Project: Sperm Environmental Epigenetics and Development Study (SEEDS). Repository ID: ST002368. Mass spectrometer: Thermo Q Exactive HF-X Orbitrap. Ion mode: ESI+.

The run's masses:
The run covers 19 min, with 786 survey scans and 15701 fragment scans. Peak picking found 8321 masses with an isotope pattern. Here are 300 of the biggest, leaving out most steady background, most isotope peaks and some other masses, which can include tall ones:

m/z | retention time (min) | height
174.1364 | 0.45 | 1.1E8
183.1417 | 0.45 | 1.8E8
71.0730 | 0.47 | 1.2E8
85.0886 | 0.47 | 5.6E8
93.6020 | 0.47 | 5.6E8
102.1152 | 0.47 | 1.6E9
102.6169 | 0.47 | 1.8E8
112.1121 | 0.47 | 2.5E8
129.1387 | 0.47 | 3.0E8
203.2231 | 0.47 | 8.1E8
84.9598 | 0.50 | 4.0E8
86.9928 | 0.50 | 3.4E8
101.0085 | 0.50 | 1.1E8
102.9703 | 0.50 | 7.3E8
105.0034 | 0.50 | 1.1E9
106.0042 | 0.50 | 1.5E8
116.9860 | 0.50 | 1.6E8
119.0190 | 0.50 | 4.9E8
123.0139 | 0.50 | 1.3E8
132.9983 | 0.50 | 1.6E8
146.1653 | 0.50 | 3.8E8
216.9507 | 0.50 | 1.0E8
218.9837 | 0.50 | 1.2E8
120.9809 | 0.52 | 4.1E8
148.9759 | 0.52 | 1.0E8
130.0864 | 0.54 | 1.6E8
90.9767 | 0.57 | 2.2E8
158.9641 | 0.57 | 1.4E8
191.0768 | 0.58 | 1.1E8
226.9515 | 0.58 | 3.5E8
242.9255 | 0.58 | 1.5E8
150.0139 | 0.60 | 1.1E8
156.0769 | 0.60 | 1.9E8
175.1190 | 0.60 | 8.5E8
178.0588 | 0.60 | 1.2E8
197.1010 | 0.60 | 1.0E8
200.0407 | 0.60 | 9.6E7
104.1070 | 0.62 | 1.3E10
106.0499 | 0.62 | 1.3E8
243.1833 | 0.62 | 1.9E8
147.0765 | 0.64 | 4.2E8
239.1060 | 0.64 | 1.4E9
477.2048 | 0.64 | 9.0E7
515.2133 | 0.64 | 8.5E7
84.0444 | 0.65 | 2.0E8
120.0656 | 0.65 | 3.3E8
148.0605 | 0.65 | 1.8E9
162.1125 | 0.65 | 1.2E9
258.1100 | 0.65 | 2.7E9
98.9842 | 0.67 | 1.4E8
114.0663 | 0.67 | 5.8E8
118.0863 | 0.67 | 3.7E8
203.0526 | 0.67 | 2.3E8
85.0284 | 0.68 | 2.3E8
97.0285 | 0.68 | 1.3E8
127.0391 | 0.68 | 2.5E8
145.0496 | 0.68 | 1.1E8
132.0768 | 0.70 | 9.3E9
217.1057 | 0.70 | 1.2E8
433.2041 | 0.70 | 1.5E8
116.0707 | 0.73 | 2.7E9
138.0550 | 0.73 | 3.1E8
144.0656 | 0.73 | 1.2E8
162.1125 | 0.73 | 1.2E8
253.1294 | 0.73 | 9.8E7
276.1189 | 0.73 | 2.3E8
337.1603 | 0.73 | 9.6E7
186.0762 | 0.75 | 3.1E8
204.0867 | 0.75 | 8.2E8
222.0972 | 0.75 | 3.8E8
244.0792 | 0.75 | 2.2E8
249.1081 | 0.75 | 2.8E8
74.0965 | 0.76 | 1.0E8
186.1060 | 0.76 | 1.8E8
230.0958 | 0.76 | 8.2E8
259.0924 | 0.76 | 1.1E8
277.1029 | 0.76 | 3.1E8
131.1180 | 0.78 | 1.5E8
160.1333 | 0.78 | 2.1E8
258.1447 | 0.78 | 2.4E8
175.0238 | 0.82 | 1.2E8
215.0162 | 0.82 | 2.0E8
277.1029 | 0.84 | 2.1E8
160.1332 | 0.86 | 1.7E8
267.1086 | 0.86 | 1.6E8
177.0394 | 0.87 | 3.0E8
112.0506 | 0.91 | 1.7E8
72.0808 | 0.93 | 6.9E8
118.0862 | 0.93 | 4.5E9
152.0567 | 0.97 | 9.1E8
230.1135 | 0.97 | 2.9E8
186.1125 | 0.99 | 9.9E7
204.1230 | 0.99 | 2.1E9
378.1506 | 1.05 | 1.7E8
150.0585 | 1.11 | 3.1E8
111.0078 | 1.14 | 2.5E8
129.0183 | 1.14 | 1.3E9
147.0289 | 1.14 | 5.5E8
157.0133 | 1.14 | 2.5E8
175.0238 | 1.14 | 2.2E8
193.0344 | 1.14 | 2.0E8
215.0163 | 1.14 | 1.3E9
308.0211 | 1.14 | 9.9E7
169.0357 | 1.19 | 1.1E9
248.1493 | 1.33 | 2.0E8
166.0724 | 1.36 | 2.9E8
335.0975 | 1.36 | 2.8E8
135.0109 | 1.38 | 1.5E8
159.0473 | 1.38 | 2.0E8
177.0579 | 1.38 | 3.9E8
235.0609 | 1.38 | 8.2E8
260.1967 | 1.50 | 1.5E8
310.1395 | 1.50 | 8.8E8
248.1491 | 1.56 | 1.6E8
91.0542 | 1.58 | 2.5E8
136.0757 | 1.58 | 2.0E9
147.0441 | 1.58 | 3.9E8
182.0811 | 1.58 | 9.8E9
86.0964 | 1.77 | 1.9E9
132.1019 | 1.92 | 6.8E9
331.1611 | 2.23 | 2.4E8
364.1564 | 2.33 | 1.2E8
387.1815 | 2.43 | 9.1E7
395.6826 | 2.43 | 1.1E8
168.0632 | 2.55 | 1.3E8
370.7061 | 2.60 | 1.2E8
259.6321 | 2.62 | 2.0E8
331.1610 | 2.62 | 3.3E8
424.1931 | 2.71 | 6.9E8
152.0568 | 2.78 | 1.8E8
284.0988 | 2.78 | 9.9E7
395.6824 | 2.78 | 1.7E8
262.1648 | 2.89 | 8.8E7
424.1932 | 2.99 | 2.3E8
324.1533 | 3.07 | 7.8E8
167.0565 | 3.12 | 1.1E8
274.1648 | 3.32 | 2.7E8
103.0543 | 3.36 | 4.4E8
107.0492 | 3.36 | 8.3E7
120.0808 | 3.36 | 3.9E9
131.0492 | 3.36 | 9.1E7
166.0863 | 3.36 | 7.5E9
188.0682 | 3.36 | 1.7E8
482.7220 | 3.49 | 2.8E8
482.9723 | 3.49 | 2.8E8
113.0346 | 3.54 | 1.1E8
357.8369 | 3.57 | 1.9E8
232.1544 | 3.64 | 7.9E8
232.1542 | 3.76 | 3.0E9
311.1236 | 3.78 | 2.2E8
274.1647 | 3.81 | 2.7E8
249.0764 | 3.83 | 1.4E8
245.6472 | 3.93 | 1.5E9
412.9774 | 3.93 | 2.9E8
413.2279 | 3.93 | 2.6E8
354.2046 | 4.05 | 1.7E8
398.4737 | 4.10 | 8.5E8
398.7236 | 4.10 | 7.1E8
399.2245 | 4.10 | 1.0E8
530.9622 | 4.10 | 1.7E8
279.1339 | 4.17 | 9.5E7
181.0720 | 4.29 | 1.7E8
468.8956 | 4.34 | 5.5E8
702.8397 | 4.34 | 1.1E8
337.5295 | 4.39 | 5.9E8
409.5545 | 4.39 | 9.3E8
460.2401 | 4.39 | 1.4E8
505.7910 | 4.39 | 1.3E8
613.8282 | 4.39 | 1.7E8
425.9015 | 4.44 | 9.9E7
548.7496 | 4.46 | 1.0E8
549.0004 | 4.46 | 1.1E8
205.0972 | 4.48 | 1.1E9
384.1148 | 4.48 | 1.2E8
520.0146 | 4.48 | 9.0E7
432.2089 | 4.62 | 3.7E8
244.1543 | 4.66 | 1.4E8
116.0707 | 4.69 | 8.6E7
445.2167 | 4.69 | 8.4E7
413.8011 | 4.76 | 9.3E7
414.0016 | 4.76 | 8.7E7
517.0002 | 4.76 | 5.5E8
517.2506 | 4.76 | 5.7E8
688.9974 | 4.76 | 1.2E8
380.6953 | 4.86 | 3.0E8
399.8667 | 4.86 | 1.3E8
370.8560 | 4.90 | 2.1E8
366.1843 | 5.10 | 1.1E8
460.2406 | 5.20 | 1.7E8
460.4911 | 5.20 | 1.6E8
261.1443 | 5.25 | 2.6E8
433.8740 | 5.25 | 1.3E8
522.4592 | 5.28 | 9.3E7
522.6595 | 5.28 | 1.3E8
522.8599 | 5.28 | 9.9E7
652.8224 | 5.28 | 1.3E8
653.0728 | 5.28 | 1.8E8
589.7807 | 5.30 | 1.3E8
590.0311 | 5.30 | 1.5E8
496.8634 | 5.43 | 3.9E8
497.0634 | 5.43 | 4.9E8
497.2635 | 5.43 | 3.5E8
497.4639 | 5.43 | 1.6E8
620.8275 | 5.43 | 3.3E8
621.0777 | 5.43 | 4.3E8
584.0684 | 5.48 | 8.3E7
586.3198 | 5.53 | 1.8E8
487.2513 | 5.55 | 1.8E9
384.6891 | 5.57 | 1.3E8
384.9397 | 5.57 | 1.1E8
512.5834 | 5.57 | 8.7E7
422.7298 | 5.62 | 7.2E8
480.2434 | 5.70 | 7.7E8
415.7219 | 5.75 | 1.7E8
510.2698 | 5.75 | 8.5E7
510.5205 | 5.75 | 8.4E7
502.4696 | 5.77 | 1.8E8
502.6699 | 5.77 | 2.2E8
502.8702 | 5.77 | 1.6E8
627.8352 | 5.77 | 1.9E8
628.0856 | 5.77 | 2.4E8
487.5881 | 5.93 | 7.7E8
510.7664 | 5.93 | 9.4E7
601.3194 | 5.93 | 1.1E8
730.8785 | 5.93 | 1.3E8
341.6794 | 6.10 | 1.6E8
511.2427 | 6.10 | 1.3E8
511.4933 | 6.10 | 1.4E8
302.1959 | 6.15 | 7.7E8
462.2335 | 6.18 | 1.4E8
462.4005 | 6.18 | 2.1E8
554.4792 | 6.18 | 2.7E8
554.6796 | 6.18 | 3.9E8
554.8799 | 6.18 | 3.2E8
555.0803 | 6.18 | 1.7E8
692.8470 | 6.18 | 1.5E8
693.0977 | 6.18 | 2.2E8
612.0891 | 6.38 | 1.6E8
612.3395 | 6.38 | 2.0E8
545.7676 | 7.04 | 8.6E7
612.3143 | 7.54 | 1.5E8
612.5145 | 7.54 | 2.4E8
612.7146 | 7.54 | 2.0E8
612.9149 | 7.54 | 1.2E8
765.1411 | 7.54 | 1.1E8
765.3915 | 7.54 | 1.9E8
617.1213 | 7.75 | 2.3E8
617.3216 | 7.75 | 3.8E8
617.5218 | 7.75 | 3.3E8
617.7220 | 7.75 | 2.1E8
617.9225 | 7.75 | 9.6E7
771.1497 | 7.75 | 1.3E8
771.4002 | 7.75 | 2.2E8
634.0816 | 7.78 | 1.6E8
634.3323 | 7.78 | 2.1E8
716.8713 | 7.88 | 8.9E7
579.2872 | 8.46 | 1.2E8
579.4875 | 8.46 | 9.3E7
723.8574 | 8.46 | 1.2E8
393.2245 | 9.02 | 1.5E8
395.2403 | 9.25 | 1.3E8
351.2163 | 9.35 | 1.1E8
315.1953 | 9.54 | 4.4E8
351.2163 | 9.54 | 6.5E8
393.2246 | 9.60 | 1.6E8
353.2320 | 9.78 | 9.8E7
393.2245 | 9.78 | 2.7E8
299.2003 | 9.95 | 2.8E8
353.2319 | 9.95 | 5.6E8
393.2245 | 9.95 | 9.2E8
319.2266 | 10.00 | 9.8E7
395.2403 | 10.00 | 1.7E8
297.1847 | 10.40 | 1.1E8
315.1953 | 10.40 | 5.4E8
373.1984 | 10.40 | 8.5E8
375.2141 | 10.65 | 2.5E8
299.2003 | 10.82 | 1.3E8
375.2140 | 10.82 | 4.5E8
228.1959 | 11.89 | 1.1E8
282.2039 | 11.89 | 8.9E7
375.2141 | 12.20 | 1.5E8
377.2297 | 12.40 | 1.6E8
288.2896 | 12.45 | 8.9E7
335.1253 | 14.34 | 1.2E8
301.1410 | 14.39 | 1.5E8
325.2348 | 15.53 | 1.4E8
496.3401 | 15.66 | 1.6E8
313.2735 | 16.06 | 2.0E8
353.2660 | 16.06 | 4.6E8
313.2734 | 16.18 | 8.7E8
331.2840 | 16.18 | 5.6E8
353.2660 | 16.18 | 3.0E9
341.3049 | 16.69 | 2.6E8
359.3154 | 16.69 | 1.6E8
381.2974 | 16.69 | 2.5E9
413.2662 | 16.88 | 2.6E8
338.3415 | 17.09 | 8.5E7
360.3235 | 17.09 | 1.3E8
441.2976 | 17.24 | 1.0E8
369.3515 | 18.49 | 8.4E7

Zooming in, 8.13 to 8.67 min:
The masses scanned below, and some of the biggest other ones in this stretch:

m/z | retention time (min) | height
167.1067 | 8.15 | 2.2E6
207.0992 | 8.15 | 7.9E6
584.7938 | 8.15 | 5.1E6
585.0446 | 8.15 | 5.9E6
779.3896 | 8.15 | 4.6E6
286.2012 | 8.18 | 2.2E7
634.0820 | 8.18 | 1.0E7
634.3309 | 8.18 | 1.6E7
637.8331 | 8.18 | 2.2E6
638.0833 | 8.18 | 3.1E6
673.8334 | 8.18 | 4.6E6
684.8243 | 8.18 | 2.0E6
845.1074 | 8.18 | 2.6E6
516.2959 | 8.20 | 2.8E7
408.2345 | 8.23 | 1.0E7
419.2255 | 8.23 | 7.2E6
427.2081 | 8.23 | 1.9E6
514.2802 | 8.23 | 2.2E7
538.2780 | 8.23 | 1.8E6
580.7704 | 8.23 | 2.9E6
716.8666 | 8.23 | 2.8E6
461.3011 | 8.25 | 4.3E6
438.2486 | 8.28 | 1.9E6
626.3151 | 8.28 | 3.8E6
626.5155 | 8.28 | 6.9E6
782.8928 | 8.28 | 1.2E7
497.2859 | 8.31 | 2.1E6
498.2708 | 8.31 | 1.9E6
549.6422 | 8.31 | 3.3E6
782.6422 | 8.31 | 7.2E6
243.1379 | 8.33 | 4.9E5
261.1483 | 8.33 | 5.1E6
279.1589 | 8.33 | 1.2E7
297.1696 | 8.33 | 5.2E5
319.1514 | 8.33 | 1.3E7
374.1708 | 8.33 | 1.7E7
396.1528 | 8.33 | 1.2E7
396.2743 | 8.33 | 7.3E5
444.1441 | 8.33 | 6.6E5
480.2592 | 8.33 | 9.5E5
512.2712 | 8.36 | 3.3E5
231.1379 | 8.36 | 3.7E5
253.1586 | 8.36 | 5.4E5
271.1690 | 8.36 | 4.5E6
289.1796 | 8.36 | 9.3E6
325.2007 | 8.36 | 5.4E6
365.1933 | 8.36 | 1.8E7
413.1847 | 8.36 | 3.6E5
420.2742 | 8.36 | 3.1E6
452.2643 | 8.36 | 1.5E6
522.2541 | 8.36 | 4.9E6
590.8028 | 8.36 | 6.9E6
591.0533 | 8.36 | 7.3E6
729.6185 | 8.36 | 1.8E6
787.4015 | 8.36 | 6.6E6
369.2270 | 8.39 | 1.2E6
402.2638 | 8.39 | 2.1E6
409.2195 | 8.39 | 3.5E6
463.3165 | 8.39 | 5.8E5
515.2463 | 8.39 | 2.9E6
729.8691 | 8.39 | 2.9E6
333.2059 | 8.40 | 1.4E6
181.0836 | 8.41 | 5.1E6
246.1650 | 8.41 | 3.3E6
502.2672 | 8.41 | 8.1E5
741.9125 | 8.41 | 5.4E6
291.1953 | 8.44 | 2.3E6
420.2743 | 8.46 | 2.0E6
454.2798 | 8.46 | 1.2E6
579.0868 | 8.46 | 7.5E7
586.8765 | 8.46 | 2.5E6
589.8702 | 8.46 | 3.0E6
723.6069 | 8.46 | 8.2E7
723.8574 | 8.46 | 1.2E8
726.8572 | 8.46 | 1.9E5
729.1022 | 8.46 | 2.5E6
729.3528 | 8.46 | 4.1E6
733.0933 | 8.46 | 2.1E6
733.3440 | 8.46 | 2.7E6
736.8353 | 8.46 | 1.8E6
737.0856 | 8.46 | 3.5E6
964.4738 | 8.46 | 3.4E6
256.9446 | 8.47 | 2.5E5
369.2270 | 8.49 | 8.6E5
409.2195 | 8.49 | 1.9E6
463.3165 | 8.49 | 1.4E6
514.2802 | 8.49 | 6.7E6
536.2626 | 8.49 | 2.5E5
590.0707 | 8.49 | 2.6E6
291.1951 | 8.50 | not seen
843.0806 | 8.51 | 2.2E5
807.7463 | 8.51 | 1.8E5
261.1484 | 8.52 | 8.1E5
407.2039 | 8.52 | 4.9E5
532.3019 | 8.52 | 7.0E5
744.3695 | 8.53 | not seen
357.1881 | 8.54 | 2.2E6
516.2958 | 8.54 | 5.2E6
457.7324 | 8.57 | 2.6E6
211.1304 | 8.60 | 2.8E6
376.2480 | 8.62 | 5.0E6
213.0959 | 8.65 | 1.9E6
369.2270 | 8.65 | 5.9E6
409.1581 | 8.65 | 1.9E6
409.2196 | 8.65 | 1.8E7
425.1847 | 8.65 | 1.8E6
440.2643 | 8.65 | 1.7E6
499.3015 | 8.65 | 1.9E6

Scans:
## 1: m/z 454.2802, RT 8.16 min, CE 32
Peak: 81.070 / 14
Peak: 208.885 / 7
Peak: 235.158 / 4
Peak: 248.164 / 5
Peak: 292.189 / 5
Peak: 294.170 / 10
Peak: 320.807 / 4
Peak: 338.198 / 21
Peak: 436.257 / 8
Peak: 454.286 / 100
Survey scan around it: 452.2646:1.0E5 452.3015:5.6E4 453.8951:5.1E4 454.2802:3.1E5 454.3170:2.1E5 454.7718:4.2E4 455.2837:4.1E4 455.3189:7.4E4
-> By mass alone: 81.070 C6H9+. Tentative formulas, best first: C24H40NO7+ 0.32.

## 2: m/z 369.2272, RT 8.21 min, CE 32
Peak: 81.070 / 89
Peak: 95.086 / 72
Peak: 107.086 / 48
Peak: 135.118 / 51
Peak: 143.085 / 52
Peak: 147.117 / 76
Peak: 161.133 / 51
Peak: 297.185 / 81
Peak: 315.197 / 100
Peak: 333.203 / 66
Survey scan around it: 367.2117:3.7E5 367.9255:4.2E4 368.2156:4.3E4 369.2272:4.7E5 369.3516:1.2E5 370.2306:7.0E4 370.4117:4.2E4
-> The ion is C20H33O6+.
Fragment ions: m/z 297.185 C20H25O2+ | m/z 161.133 C12H17+ | m/z 147.117 C11H15+ | m/z 143.085 C11H11+ | m/z 135.118 C10H15+ | m/z 107.086 C8H11+ | m/z 95.086 C7H11+ | m/z 81.070 C6H9+

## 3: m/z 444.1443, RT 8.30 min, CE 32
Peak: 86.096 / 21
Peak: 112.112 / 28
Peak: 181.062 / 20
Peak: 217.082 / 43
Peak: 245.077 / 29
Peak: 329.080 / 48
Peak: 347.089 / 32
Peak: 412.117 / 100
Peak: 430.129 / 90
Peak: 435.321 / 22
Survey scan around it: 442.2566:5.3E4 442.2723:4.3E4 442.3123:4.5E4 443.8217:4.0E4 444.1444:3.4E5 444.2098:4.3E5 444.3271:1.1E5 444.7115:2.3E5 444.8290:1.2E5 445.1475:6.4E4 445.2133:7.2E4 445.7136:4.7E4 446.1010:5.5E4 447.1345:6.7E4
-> Losses from the precursor: CH4O to 412.117. By mass alone: 112.112 C7H14N+, 86.096 C5H12N+. Often a marker: 86.096 (leucine or isoleucine immonium); isomers are possible. Tentative formulas, best first: C18H26N3O8S+ 0.12. The spectrum may be mixed.

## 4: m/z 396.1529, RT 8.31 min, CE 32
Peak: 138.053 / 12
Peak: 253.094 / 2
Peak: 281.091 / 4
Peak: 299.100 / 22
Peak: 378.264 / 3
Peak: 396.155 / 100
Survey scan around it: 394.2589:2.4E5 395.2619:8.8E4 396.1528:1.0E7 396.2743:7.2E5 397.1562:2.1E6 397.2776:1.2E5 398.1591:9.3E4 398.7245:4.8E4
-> Ion C19H23N3NaO5+, likely [M+Na]+ of C19H23N3O5; structure open.
Candidates for C19H23N3O5 [M+Na]+, with the chance of each: O=C1CCC(C(=O)NC(Cc2ccccc2)C(=O)N2CCCC2C(=O)O)N1 48% | CC(C)CC(C(=O)N1CCCC1C(=O)O)n1c(O)nc2ccccc2c1=O 5% | none of these 47%
Fragment ions: m/z 396.155 C19H23N3NaO5+ precursor | m/z 299.100 C14H16N2NaO4+ (loss of C5H7NO) | m/z 281.091 C14H14N2NaO3+ (loss of C5H9NO2) | m/z 253.094 C13H14N2NaO2+ (loss of C6H9NO3) | m/z 138.053 C5H9NNaO2+

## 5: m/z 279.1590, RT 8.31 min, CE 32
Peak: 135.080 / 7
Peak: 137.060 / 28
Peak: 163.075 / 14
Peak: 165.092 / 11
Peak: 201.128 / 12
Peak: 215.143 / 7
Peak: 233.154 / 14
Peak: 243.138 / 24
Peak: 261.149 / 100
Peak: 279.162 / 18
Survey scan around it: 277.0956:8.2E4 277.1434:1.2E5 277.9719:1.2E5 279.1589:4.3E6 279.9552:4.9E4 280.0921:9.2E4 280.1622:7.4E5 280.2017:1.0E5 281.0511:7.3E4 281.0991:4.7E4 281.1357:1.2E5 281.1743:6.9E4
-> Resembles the [M+H]+ spectrum of 9a-hydroxy-3,4a,5-trimethyl-5,6,7,8,8a,9-hexahydro-4H-benzo[f][1]benzofuran-2-one (CC1=C2CC3(C)C(C)CCCC3CC2(O)OC1=O, m/z 251.1642); the precursor differs by +CO. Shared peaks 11, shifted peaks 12. Likely C16H22O4, observed as [M+H]+. Treat the relationship as a lead only.
Fragment ions: m/z 279.162 C16H23O4+ precursor | m/z 261.149 C16H21O3+ (loss of H2O) | m/z 243.138 C16H19O2+ (loss of 2 H2O) | m/z 233.154 C15H21O2+ (loss of CH2O2) | m/z 215.143 C15H19O+ (loss of CH2O2 + H2O) | m/z 165.092 C10H13O2+ (loss of C6H10O2) | m/z 163.075 C10H11O2+ (loss of C6H12O2) | m/z 137.060 C8H9O2+ (loss of C8H14O2) | m/z 135.080 C9H11O+ (loss of C7H12O3)

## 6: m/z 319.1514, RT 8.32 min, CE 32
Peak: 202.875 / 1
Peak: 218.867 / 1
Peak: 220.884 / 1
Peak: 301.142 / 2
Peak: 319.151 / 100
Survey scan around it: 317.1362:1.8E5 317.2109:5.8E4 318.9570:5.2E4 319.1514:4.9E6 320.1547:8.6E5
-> Ion C16H24NaO5+, likely [M+Na]+ of C16H24O5; structure open.

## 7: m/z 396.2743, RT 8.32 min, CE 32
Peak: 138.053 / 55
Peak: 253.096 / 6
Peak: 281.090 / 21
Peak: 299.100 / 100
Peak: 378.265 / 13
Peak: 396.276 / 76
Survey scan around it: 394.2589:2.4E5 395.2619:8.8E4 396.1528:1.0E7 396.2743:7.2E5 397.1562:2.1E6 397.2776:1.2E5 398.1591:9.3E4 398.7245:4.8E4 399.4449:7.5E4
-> Ion formula probably C22H38NO5+. This ion alone may not settle the call. The spectrum may be mixed.

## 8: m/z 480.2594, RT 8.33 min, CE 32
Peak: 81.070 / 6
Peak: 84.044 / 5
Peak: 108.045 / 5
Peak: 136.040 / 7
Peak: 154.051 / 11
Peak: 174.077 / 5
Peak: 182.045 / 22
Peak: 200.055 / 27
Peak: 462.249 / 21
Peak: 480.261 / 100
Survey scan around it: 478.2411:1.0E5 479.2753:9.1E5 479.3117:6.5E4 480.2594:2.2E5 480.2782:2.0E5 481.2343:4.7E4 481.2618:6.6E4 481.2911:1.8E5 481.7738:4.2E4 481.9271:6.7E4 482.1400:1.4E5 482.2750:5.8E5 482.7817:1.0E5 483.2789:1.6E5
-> Ion C25H38NO8+, likely [M+H]+ of C25H37NO8; structure open. The spectrum may be mixed.
Fragment ions: m/z 480.261 C25H38NO8+ precursor | m/z 462.249 C25H36NO7+ (loss of H2O) | m/z 200.055 C8H10NO5+ | m/z 182.045 C8H8NO4+ | m/z 174.077 C7H12NO4+ | m/z 154.051 C7H8NO3+ | m/z 136.040 C7H6NO2+ | m/z 108.045 C6H6NO+ | m/z 84.044 C4H6NO+ | m/z 81.070 C6H9+

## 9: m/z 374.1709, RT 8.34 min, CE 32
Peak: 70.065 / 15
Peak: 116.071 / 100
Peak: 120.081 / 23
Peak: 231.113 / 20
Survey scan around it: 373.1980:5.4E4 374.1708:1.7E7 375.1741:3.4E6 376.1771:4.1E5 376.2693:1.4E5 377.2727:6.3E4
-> Comes out with scan 4, and the two masses fit one molecule, C19H23N3O5, as [M+Na]+ there and [M+H]+ here. [M+H]+ of C19H23N3O5; a weak lead is O=C1CCC(C(=O)NC(Cc2ccccc2)C(=O)N2CCCC2C(=O)O)N1 or something close to it.
Fragment ions: m/z 231.113 C13H15N2O2+ (loss of C6H9NO3) | m/z 120.081 C8H10N+ | m/z 116.071 C5H10NO2+ | m/z 70.065 C4H8N+

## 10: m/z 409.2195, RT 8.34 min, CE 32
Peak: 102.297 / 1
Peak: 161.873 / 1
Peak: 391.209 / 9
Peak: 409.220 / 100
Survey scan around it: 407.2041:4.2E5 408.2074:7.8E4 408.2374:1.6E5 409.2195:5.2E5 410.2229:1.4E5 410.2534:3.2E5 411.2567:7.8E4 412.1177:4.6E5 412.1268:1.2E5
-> Ion formula probably C20H34NaO7+. A better scan would help confirm this.
Candidates for C20H34O7 [M+Na]+, with the chance of each: Rhodojaponin VI, CC1(O)CC23CC(O)C4(O)C(C(O)C(O)C4(C)C)C(C)(O)C2CCC1C3O 17% | none of these 83%
Fragment ions: m/z 409.220 C20H34NaO7+ precursor | m/z 391.209 C20H32NaO6+ (loss of H2O)

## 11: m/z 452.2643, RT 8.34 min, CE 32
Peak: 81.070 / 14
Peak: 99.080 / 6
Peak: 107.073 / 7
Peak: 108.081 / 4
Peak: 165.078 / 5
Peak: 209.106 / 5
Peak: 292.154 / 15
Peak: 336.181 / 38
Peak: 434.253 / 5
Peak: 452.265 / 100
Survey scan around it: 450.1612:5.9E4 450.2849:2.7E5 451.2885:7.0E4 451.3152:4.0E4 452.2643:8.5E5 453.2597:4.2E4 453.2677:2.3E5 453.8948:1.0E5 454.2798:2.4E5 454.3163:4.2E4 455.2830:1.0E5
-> Ion formula probably C24H38NO7+.
Fragment ions: m/z 452.265 C24H38NO7+ precursor | m/z 434.253 C24H36NO6+ (loss of H2O) | m/z 336.181 C18H26NO5+ (loss of C6H12O2) | m/z 292.154 C16H22NO4+ (loss of C8H16O3) | m/z 165.078 C9H11NO2+• | m/z 108.081 C7H10N+ | m/z 107.073 C7H9N+• | m/z 99.080 C6H11O+ | m/z 81.070 C6H9+

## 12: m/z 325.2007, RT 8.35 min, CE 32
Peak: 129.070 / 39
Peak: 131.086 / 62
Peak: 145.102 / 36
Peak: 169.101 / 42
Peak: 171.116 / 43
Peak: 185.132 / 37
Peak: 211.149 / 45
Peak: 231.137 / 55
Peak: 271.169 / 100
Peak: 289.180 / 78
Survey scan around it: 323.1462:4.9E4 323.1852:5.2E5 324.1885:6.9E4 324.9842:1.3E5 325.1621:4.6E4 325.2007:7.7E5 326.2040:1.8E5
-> The ion is C18H29O5+.
Fragment ions: m/z 289.180 C18H25O3+ (loss of 2 H2O) | m/z 271.169 C18H23O2+ (loss of 3 H2O) | m/z 231.137 C15H19O2+ | m/z 211.149 C16H19+ | m/z 169.101 C13H13+ | m/z 145.102 C11H13+ (loss of C7H16O5) | m/z 131.086 C10H11+ (loss of C8H18O5) | m/z 129.070 C10H9+

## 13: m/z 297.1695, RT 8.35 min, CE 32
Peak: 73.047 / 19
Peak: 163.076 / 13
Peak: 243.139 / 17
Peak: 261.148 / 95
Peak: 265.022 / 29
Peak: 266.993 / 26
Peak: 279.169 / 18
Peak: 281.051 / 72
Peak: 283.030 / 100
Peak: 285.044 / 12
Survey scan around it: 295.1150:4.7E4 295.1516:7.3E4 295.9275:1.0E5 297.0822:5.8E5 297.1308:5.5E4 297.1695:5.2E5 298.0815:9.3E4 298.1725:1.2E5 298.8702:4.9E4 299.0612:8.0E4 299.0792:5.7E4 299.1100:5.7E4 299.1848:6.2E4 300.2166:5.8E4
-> Comes out with scan 6, and the two masses fit one molecule, C16H24O5, as [M+Na]+ there and [M+H]+ here. So this ion is probably C16H25O5+.

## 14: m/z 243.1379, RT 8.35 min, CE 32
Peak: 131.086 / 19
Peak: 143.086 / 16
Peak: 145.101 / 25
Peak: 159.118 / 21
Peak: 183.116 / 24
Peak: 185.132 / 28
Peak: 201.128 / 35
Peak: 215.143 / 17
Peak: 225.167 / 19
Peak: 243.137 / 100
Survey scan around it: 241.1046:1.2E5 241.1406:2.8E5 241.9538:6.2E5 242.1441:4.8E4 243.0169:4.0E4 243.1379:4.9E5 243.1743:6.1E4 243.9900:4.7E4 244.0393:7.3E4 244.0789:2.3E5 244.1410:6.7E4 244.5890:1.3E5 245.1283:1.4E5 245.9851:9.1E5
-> Elutes with scan 5, and together they fit one molecule, C16H22O4, as [M+H]+ there and [M+H-2H2O]+ here. The ion is then C16H19O2+.
Fragment ions: m/z 243.137 C16H19O2+ precursor | m/z 215.143 C15H19O+ (loss of CO) | m/z 201.128 C14H17O+ (loss of C2H2O) | m/z 185.132 C14H17+ (loss of C2H2O2) | m/z 183.116 C14H15+ (loss of C2H4O2) | m/z 159.118 C12H15+ (loss of C4H4O2) | m/z 145.101 C11H13+ (loss of C5H6O2) | m/z 143.086 C11H11+ (loss of C5H8O2) | m/z 131.086 C10H11+ (loss of C6H8O2)

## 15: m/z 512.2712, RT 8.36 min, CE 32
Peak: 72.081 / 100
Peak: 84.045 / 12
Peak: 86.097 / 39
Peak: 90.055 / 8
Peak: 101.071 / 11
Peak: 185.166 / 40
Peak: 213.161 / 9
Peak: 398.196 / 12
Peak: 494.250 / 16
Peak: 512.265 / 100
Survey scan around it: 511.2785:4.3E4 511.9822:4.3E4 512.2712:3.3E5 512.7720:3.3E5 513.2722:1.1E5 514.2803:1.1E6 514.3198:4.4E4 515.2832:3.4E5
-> By mass alone: 101.071 C4H9N2O+, 90.055 C3H8NO2+, 86.097 C5H12N+, 84.045 C4H6NO+, 72.081 C4H10N+. Often a marker: 86.097 (leucine or isoleucine immonium); isomers are possible. The spectrum may be mixed.

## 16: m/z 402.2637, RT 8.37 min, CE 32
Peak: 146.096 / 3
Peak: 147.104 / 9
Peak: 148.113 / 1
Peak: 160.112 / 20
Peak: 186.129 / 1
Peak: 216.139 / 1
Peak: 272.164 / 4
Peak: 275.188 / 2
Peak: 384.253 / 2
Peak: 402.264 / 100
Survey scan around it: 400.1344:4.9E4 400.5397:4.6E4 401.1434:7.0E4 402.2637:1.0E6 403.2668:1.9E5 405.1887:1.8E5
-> The ion is C24H36NO4+. This ion alone may not settle the call.
Fragment ions: m/z 402.264 C24H36NO4+ precursor | m/z 384.253 C24H34NO3+ (loss of H2O) | m/z 275.188 C17H25NO2+• | m/z 272.164 C17H22NO2+ (loss of C7H14O2) | m/z 216.139 C14H18NO+ (loss of C10H18O3) | m/z 186.129 C13H16N+ | m/z 160.112 C11H14N+ | m/z 148.113 C10H14N+ | m/z 147.104 C10H13N+• | m/z 146.096 C10H12N+

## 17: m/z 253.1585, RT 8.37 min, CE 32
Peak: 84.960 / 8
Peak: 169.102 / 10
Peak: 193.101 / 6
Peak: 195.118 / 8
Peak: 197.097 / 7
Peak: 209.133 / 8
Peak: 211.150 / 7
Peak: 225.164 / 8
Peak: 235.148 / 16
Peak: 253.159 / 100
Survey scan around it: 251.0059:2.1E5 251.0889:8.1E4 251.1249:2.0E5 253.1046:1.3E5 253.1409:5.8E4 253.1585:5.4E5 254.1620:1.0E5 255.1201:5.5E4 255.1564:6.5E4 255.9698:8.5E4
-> The ion is C18H21O+.
Fragment ions: m/z 253.159 C18H21O+ precursor | m/z 235.148 C18H19+ (loss of H2O) | m/z 225.164 C17H21+ (loss of CO) | m/z 209.133 C16H17+ (loss of C2H4O) | m/z 197.097 C14H13O+ (loss of C4H8) | m/z 195.118 C15H15+ (loss of C3H6O) | m/z 193.101 C15H13+ (loss of C3H8O) | m/z 169.102 C13H13+ (loss of C5H8O)

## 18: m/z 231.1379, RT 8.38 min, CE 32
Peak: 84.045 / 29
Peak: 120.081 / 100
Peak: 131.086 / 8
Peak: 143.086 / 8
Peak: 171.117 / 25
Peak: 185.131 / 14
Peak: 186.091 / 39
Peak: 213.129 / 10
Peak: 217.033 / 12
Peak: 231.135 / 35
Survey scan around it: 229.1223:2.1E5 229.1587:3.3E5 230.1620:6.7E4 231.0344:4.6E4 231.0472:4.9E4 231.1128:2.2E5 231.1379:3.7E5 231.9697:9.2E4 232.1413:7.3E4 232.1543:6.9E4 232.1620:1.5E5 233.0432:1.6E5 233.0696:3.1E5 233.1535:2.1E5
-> Appears at about the same time as scan 12, which has this ion among its fragments, so it may be a piece broken off in the ion source. Going by this scan only: Losses from the precursor: CH2O2 to 185.131, C2H4O2 to 171.117. By mass alone: 171.117 C13H15+, 131.086 C10H11+.

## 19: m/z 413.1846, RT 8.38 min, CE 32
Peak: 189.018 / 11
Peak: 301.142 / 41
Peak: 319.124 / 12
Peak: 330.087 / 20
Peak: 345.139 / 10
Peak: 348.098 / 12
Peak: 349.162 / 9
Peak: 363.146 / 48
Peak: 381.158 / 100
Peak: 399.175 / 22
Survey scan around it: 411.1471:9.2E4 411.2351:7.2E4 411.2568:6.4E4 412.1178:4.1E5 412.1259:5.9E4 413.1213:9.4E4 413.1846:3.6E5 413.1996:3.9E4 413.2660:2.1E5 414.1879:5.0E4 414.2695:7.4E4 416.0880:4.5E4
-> Losses from the precursor: CH4O to 381.158.

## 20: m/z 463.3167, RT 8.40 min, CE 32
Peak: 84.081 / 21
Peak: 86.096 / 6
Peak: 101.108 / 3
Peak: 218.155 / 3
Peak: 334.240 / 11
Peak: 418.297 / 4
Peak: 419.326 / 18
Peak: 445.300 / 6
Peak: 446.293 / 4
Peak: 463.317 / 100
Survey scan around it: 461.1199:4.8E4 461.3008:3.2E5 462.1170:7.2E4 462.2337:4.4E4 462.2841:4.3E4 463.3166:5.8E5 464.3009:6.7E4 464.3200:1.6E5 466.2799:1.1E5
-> Ion formula probably C26H43N2O5+.
Fragment ions: m/z 463.317 C26H43N2O5+ precursor | m/z 419.326 C25H43N2O3+ (loss of CO2) | m/z 418.297 C25H40NO4+ (loss of CH3NO) | m/z 334.240 C23H30N2+• | m/z 101.108 C5H13N2+ | m/z 86.096 C5H12N+ | m/z 84.081 C5H10N+

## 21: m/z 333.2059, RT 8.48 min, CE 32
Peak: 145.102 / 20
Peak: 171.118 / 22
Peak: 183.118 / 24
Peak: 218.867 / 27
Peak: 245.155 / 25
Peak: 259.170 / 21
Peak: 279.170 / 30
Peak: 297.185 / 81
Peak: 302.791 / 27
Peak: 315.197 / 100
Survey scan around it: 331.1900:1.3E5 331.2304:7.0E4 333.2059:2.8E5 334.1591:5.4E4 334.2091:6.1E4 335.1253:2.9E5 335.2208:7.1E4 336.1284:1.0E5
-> Losses from the precursor: 2 H2O to 297.185.

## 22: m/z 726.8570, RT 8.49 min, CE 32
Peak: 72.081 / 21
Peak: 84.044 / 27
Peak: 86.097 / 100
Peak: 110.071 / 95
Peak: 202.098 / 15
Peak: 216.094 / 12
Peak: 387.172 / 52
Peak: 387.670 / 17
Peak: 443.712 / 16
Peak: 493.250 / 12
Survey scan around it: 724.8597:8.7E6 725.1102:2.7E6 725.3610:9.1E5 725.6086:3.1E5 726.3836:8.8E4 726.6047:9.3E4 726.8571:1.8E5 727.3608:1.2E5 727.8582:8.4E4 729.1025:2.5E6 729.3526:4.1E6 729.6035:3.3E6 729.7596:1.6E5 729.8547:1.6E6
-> By mass alone: 110.071 C5H8N3+, 86.097 C5H12N+, 84.044 C4H6NO+, 72.081 C4H10N+. Often a marker: 110.071 (histidine immonium), 86.097 (leucine or isoleucine immonium), 84.044 (glutamate or glutamine fragment); isomers are possible. The spectrum may be mixed.

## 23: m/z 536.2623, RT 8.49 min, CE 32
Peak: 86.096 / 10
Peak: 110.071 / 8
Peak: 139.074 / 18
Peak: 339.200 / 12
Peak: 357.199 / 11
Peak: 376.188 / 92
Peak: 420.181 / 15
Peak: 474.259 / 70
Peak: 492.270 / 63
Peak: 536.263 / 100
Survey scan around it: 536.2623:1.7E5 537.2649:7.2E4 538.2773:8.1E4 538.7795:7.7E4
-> Ion formula probably C29H39NNaO7+. This ion alone may not settle the call.

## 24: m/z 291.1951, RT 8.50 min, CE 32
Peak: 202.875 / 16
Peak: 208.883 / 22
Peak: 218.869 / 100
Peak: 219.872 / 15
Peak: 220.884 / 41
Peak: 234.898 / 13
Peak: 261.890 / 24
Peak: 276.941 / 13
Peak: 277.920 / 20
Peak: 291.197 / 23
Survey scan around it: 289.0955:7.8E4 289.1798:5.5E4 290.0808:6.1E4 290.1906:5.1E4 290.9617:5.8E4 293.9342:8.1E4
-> Likely inorganic or metal-containing ion.

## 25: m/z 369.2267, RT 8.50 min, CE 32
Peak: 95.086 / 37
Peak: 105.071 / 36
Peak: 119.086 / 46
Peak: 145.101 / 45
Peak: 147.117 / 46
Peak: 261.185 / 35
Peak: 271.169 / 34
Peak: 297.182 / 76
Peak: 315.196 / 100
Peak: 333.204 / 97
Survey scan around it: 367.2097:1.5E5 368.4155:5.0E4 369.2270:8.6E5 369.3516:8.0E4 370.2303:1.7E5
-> Ion C20H33O6+, likely [M+H]+ of C20H32O6; structure open.
Fragment ions: m/z 315.196 C20H27O3+ (loss of 3 H2O) | m/z 271.169 C18H23O2+ | m/z 261.185 C17H25O2+ (loss of C3H8O4) | m/z 147.117 C11H15+ | m/z 145.101 C11H13+ | m/z 119.086 C9H11+ | m/z 105.071 C8H9+ | m/z 95.086 C7H11+

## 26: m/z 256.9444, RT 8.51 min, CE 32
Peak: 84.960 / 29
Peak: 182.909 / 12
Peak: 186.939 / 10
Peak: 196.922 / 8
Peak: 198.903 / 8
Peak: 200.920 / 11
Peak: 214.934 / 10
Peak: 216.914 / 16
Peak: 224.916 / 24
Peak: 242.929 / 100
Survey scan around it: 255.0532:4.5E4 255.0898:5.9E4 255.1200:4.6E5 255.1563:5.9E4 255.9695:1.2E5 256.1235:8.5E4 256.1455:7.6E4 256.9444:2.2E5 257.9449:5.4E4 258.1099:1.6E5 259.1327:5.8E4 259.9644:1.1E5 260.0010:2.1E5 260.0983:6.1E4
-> Likely inorganic or metal-containing ion.

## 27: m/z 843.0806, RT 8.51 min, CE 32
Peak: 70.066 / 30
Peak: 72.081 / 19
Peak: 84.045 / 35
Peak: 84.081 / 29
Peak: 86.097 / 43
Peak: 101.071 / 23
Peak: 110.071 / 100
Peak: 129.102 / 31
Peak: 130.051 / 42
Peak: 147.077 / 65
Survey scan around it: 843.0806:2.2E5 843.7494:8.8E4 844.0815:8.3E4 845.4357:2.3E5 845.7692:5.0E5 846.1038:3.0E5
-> By mass alone: 147.077 C5H11N2O3+, 129.102 C6H13N2O+, 110.071 C5H8N3+, 101.071 C4H9N2O+, 84.081 C5H10N+, 84.045 C4H6NO+, 72.081 C4H10N+, 70.066 C4H8N+. Often a marker: 110.071 (histidine immonium), 84.081 (lysine or pipecolate immonium), 84.045 (glutamate or glutamine fragment); isomers are possible.

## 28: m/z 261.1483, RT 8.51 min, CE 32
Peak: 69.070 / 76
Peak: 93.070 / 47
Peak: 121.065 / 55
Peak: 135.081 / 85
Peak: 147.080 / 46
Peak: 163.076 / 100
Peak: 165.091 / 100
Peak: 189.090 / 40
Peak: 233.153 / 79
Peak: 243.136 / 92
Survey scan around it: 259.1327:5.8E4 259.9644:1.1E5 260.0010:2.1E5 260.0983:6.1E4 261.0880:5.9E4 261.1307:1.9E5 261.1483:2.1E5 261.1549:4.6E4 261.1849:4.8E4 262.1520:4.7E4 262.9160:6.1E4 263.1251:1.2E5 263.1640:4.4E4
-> Losses from the precursor: CO to 233.153. By mass alone: 135.081 C9H11O+, 121.065 C8H9O+, 93.070 C7H9+, 69.070 C5H9+. The spectrum may be mixed.

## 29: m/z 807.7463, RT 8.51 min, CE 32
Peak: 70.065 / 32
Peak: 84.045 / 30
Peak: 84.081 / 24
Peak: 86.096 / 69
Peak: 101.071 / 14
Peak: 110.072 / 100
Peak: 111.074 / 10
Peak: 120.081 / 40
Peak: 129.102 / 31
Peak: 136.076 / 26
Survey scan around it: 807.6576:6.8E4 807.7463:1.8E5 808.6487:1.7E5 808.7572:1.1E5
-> By mass alone: 136.076 C8H10NO+, 129.102 C6H13N2O+, 120.081 C8H10N+, 110.072 C5H8N3+, 101.071 C4H9N2O+, 86.096 C5H12N+, 84.081 C5H10N+, 84.045 C4H6NO+, 70.065 C4H8N+. Often a marker: 136.076 (tyrosine immonium), 120.081 (phenylalanine immonium), 110.072 (histidine immonium); isomers are possible.

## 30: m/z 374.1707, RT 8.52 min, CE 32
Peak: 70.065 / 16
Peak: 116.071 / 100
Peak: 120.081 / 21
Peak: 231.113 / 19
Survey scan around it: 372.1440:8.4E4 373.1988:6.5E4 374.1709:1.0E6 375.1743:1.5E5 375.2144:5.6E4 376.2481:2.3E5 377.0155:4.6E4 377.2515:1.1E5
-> This mass peaks at the same time as that of scan 4, and together they fit one molecule, C19H23N3O5, as [M+Na]+ there and [M+H]+ here. [M+H]+ of C19H23N3O5; a weak lead is O=C1CCC(C(=O)NC(Cc2ccccc2)C(=O)N2CCCC2C(=O)O)N1 or something close to it.
Fragment ions: m/z 231.113 C13H15N2O2+ (loss of C6H9NO3) | m/z 120.081 C8H10N+ | m/z 116.071 C5H10NO2+ | m/z 70.065 C4H8N+

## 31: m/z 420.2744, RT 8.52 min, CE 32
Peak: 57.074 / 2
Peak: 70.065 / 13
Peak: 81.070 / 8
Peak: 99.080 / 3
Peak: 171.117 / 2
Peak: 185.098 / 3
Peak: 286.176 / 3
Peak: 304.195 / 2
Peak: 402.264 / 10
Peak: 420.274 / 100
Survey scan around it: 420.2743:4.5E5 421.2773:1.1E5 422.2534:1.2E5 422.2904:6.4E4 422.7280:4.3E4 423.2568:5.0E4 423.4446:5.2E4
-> Ion formula probably C24H38NO5+.
Fragment ions: m/z 420.274 C24H38NO5+ precursor | m/z 402.264 C24H36NO4+ (loss of H2O) | m/z 171.117 C13H15+ | m/z 99.080 C6H11O+ | m/z 81.070 C6H9+ | m/z 70.065 C4H8N+

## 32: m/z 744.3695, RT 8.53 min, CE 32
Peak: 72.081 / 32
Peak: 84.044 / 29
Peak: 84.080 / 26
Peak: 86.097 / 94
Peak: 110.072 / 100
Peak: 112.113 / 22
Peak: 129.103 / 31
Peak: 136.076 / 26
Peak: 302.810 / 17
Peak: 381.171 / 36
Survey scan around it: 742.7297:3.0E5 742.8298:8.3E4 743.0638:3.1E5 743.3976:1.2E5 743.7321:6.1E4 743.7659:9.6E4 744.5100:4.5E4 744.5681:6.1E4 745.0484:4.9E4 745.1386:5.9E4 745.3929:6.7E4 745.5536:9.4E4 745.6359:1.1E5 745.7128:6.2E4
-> By mass alone: 136.076 C8H10NO+, 129.103 C6H13N2O+, 112.113 C7H14N+, 110.072 C5H8N3+, 86.097 C5H12N+, 84.080 C5H10N+, 84.044 C4H6NO+, 72.081 C4H10N+. Often a marker: 136.076 (tyrosine immonium), 110.072 (histidine immonium), 86.097 (leucine or isoleucine immonium); isomers are possible.

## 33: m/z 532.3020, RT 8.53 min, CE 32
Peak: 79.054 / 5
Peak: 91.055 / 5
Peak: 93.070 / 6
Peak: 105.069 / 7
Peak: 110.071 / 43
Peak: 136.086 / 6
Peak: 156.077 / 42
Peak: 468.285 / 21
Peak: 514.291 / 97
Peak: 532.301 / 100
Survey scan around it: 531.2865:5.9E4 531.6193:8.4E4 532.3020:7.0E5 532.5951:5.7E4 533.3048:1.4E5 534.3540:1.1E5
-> Ion C28H42N3O7+, likely [M+H]+ of C28H41N3O7; structure open.
Candidates for C28H41N3O7 [M+H]+, with the chance of each: CCC=CCC(O)C=CC1OC(C(O)CC=CCC=CCCC(=O)NC(Cc2cnc[nH]2)C(=O)O)CC1O (in silico) 13% | none of these 87%
Fragment ions: m/z 532.301 C28H42N3O7+ precursor | m/z 514.291 C28H40N3O6+ (loss of H2O) | m/z 468.285 C27H38N3O4+ (loss of CH2O2 + H2O) | m/z 156.077 C6H10N3O2+ | m/z 136.086 C7H10N3+ | m/z 110.071 C5H8N3+ | m/z 105.069 C8H9+ | m/z 93.070 C7H9+ | m/z 91.055 C7H7+ | m/z 79.054 C6H7+

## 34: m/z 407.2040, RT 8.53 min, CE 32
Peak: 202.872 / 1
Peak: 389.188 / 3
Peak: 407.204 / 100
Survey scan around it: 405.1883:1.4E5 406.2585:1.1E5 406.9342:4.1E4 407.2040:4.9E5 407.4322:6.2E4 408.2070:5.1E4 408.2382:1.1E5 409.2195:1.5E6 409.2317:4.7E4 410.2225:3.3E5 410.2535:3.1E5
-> Ion formula probably C20H32NaO7+. A better scan would help confirm this.

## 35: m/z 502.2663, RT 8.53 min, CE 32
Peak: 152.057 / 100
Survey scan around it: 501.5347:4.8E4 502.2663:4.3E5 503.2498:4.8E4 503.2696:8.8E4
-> Ion formula probably C25H36N5O6+.
Candidates for C25H35N5O6 [M+H]+, with the chance of each: O=C(CCCC=CCC1C(=O)CC(O)C1C=CC(O)CCCCCO)Nc1nc2[nH]cnc2c(=O)[nH]1 (in silico) 12% | none of these 88%
Fragment ions: m/z 152.057 C5H6N5O+

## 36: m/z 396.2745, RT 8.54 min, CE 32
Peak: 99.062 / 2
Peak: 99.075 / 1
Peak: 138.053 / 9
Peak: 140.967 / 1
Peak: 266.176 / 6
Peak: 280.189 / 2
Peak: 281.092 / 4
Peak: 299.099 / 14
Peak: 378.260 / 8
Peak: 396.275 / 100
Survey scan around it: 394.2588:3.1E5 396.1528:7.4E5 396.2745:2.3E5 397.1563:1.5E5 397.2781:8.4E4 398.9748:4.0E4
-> The ion is C22H38NO5+. A better scan would help confirm this. The spectrum may be mixed.

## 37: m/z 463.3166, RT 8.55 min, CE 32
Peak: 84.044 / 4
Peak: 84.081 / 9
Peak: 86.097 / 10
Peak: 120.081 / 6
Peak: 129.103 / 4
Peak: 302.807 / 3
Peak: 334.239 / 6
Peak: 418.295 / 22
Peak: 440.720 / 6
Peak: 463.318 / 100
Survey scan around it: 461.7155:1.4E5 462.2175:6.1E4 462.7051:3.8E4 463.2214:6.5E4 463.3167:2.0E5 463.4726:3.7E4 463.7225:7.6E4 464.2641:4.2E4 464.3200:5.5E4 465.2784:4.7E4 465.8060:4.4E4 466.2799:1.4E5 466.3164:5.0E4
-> Ion formula probably C26H43N2O5+. A better scan would help confirm this. The spectrum may be mixed.
Fragment ions: m/z 463.318 C26H43N2O5+ precursor | m/z 418.295 C25H40NO4+ (loss of CH3NO) | m/z 334.239 C20H32NO3+ (loss of C6H11NO2) | m/z 120.081 C8H10N+ | m/z 86.097 C5H12N+ | m/z 84.081 C5H10N+ | m/z 84.044 C4H6NO+

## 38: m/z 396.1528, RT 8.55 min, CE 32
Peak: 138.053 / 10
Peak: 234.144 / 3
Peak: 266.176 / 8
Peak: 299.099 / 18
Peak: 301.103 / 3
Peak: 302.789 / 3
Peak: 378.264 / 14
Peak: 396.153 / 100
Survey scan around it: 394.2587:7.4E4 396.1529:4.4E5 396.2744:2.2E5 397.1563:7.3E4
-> This mass peaks at the same time as that of scan 9, and the two masses fit one molecule, C19H23N3O5, as [M+H]+ there and [M+Na]+ here. The ion is then C19H23N3NaO5+.

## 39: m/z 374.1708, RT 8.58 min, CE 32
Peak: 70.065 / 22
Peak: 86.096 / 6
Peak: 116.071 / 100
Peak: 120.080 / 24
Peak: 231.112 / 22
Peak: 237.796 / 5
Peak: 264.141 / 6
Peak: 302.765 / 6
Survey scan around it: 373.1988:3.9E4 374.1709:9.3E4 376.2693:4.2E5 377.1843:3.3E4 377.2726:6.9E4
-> This mass peaks at the same time as that of scan 4, and together they fit one molecule, C19H23N3O5, as [M+Na]+ there and [M+H]+ here. [M+H]+ of C19H23N3O5; a weak lead is O=C1CCC(C(=O)NC(Cc2ccccc2)C(=O)N2CCCC2C(=O)O)N1 or something close to it.
Fragment ions: m/z 120.080 C8H10N+ | m/z 116.071 C5H10NO2+ | m/z 86.096 C5H12N+ | m/z 70.065 C4H8N+

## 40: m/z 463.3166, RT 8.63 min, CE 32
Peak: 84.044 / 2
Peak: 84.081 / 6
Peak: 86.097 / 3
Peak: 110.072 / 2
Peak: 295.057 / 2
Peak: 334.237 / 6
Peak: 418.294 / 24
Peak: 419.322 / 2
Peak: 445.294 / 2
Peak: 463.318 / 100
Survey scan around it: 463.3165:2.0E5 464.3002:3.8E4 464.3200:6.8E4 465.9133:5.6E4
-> Tentative formulas, best first: C26H43N2O5+ 0.81. If C26H43N2O5+: peaks explained: 418.294 C25H40NO4+, 334.237 C20H32NO3+, 86.097 C5H12N+, 84.081 C5H10N+, 84.044 C4H6NO+.

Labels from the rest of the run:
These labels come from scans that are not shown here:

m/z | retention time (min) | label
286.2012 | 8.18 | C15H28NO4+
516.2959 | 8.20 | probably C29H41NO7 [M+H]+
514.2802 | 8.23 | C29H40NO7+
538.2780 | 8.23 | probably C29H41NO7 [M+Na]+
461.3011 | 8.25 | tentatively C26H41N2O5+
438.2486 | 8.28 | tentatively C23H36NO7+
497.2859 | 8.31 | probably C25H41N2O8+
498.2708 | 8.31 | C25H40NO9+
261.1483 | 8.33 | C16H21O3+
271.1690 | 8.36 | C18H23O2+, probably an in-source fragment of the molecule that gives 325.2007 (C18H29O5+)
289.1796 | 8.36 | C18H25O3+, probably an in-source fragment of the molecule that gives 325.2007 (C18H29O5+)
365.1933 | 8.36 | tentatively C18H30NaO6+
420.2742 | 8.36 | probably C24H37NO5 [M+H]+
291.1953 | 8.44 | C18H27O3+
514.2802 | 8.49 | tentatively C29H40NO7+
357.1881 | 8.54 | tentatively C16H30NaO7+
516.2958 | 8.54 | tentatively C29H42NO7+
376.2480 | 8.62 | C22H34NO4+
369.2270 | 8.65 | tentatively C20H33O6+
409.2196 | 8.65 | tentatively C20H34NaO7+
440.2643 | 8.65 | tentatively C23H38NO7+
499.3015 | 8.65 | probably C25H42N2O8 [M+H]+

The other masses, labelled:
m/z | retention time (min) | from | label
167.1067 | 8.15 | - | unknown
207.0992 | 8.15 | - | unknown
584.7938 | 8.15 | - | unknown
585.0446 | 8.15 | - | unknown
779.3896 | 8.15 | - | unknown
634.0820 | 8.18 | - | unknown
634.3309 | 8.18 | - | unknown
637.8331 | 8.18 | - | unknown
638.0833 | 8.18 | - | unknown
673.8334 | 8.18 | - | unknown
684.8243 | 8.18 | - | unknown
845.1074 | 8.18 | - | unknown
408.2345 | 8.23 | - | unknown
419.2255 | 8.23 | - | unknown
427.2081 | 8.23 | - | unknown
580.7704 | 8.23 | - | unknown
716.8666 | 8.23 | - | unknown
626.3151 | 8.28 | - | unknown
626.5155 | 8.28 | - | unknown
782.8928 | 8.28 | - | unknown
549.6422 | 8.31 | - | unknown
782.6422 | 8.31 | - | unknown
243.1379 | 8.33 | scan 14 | C16H19O2+
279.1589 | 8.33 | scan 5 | probably C16H22O4 [M+H]+
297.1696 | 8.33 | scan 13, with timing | probably [M+H]+ of the molecule that gives 319.1514 (C16H24O5)
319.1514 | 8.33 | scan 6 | probably C16H24O5 [M+Na]+
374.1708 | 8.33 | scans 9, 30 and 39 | tentatively O=C1CCC(C(=O)NC(Cc2ccccc2)C(=O)N2CCCC2C(=O)O)N1 or an isomer, C19H23N3O5 [M+H]+
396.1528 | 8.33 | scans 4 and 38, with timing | probably [M+Na]+ of the molecule that gives 374.1708 (C19H23N3O5)
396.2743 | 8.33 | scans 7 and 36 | tentatively C22H38NO5+ (the spectrum may be mixed)
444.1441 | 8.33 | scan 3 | unknown
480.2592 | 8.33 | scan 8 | probably C25H37NO8 [M+H]+ (the spectrum may be mixed)
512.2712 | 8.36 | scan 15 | unknown
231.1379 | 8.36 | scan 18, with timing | probably an in-source fragment of the molecule that gives 325.2007 (C18H29O5+)
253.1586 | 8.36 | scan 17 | C18H21O+
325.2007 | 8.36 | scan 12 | C18H29O5+
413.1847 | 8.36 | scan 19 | unknown
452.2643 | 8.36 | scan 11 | tentatively C24H38NO7+
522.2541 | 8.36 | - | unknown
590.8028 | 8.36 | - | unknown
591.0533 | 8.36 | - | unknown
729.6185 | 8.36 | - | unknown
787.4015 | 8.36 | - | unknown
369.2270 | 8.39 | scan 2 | C20H33O6+
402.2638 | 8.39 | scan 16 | probably C24H36NO4+
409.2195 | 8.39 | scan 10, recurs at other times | tentatively C20H34NaO7+ (perhaps background, or a peak's tail)
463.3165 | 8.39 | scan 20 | tentatively C26H43N2O5+
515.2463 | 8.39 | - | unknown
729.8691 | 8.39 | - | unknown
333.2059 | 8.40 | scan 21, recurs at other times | unknown (perhaps background, or a peak's tail)
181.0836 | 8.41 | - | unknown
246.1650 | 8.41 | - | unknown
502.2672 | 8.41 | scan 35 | tentatively C25H36N5O6+
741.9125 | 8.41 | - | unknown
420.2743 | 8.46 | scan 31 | tentatively C24H38NO5+
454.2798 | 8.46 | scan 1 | unknown
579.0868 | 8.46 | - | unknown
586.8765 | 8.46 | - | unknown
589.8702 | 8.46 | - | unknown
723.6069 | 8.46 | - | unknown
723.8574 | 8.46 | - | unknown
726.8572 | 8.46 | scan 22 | unknown
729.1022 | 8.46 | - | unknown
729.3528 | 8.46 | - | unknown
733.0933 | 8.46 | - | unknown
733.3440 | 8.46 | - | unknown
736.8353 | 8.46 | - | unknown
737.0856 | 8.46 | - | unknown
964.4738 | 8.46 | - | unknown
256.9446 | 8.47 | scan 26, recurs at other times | probably an inorganic or metal-containing ion (perhaps background, or a peak's tail)
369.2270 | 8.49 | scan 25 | probably C20H32O6 [M+H]+
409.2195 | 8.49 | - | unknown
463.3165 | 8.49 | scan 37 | tentatively C26H43N2O5+ (the spectrum may be mixed)
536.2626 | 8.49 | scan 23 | tentatively C29H39NNaO7+
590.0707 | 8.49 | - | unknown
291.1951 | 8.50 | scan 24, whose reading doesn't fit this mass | unknown
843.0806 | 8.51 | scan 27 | unknown
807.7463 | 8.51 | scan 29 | unknown
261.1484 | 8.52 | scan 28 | unknown
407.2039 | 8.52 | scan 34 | tentatively C20H32NaO7+
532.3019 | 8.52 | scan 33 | probably C28H41N3O7 [M+H]+
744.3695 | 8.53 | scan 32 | unknown
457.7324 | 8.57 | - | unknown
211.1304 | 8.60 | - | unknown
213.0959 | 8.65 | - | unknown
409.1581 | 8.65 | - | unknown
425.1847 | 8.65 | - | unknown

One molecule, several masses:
- At 8.33 min, 2 masses probably come from one molecule, tentatively O=C1CCC(C(=O)NC(Cc2ccccc2)C(=O)N2CCCC2C(=O)O)N1 or an isomer (C19H23N3O5): 374.1708 [M+H]+ and 396.1528 [M+Na]+.
- At 8.33 min, 2 masses probably come from one molecule, C16H24O5: 319.1514 [M+Na]+ and 297.1696 [M+H]+.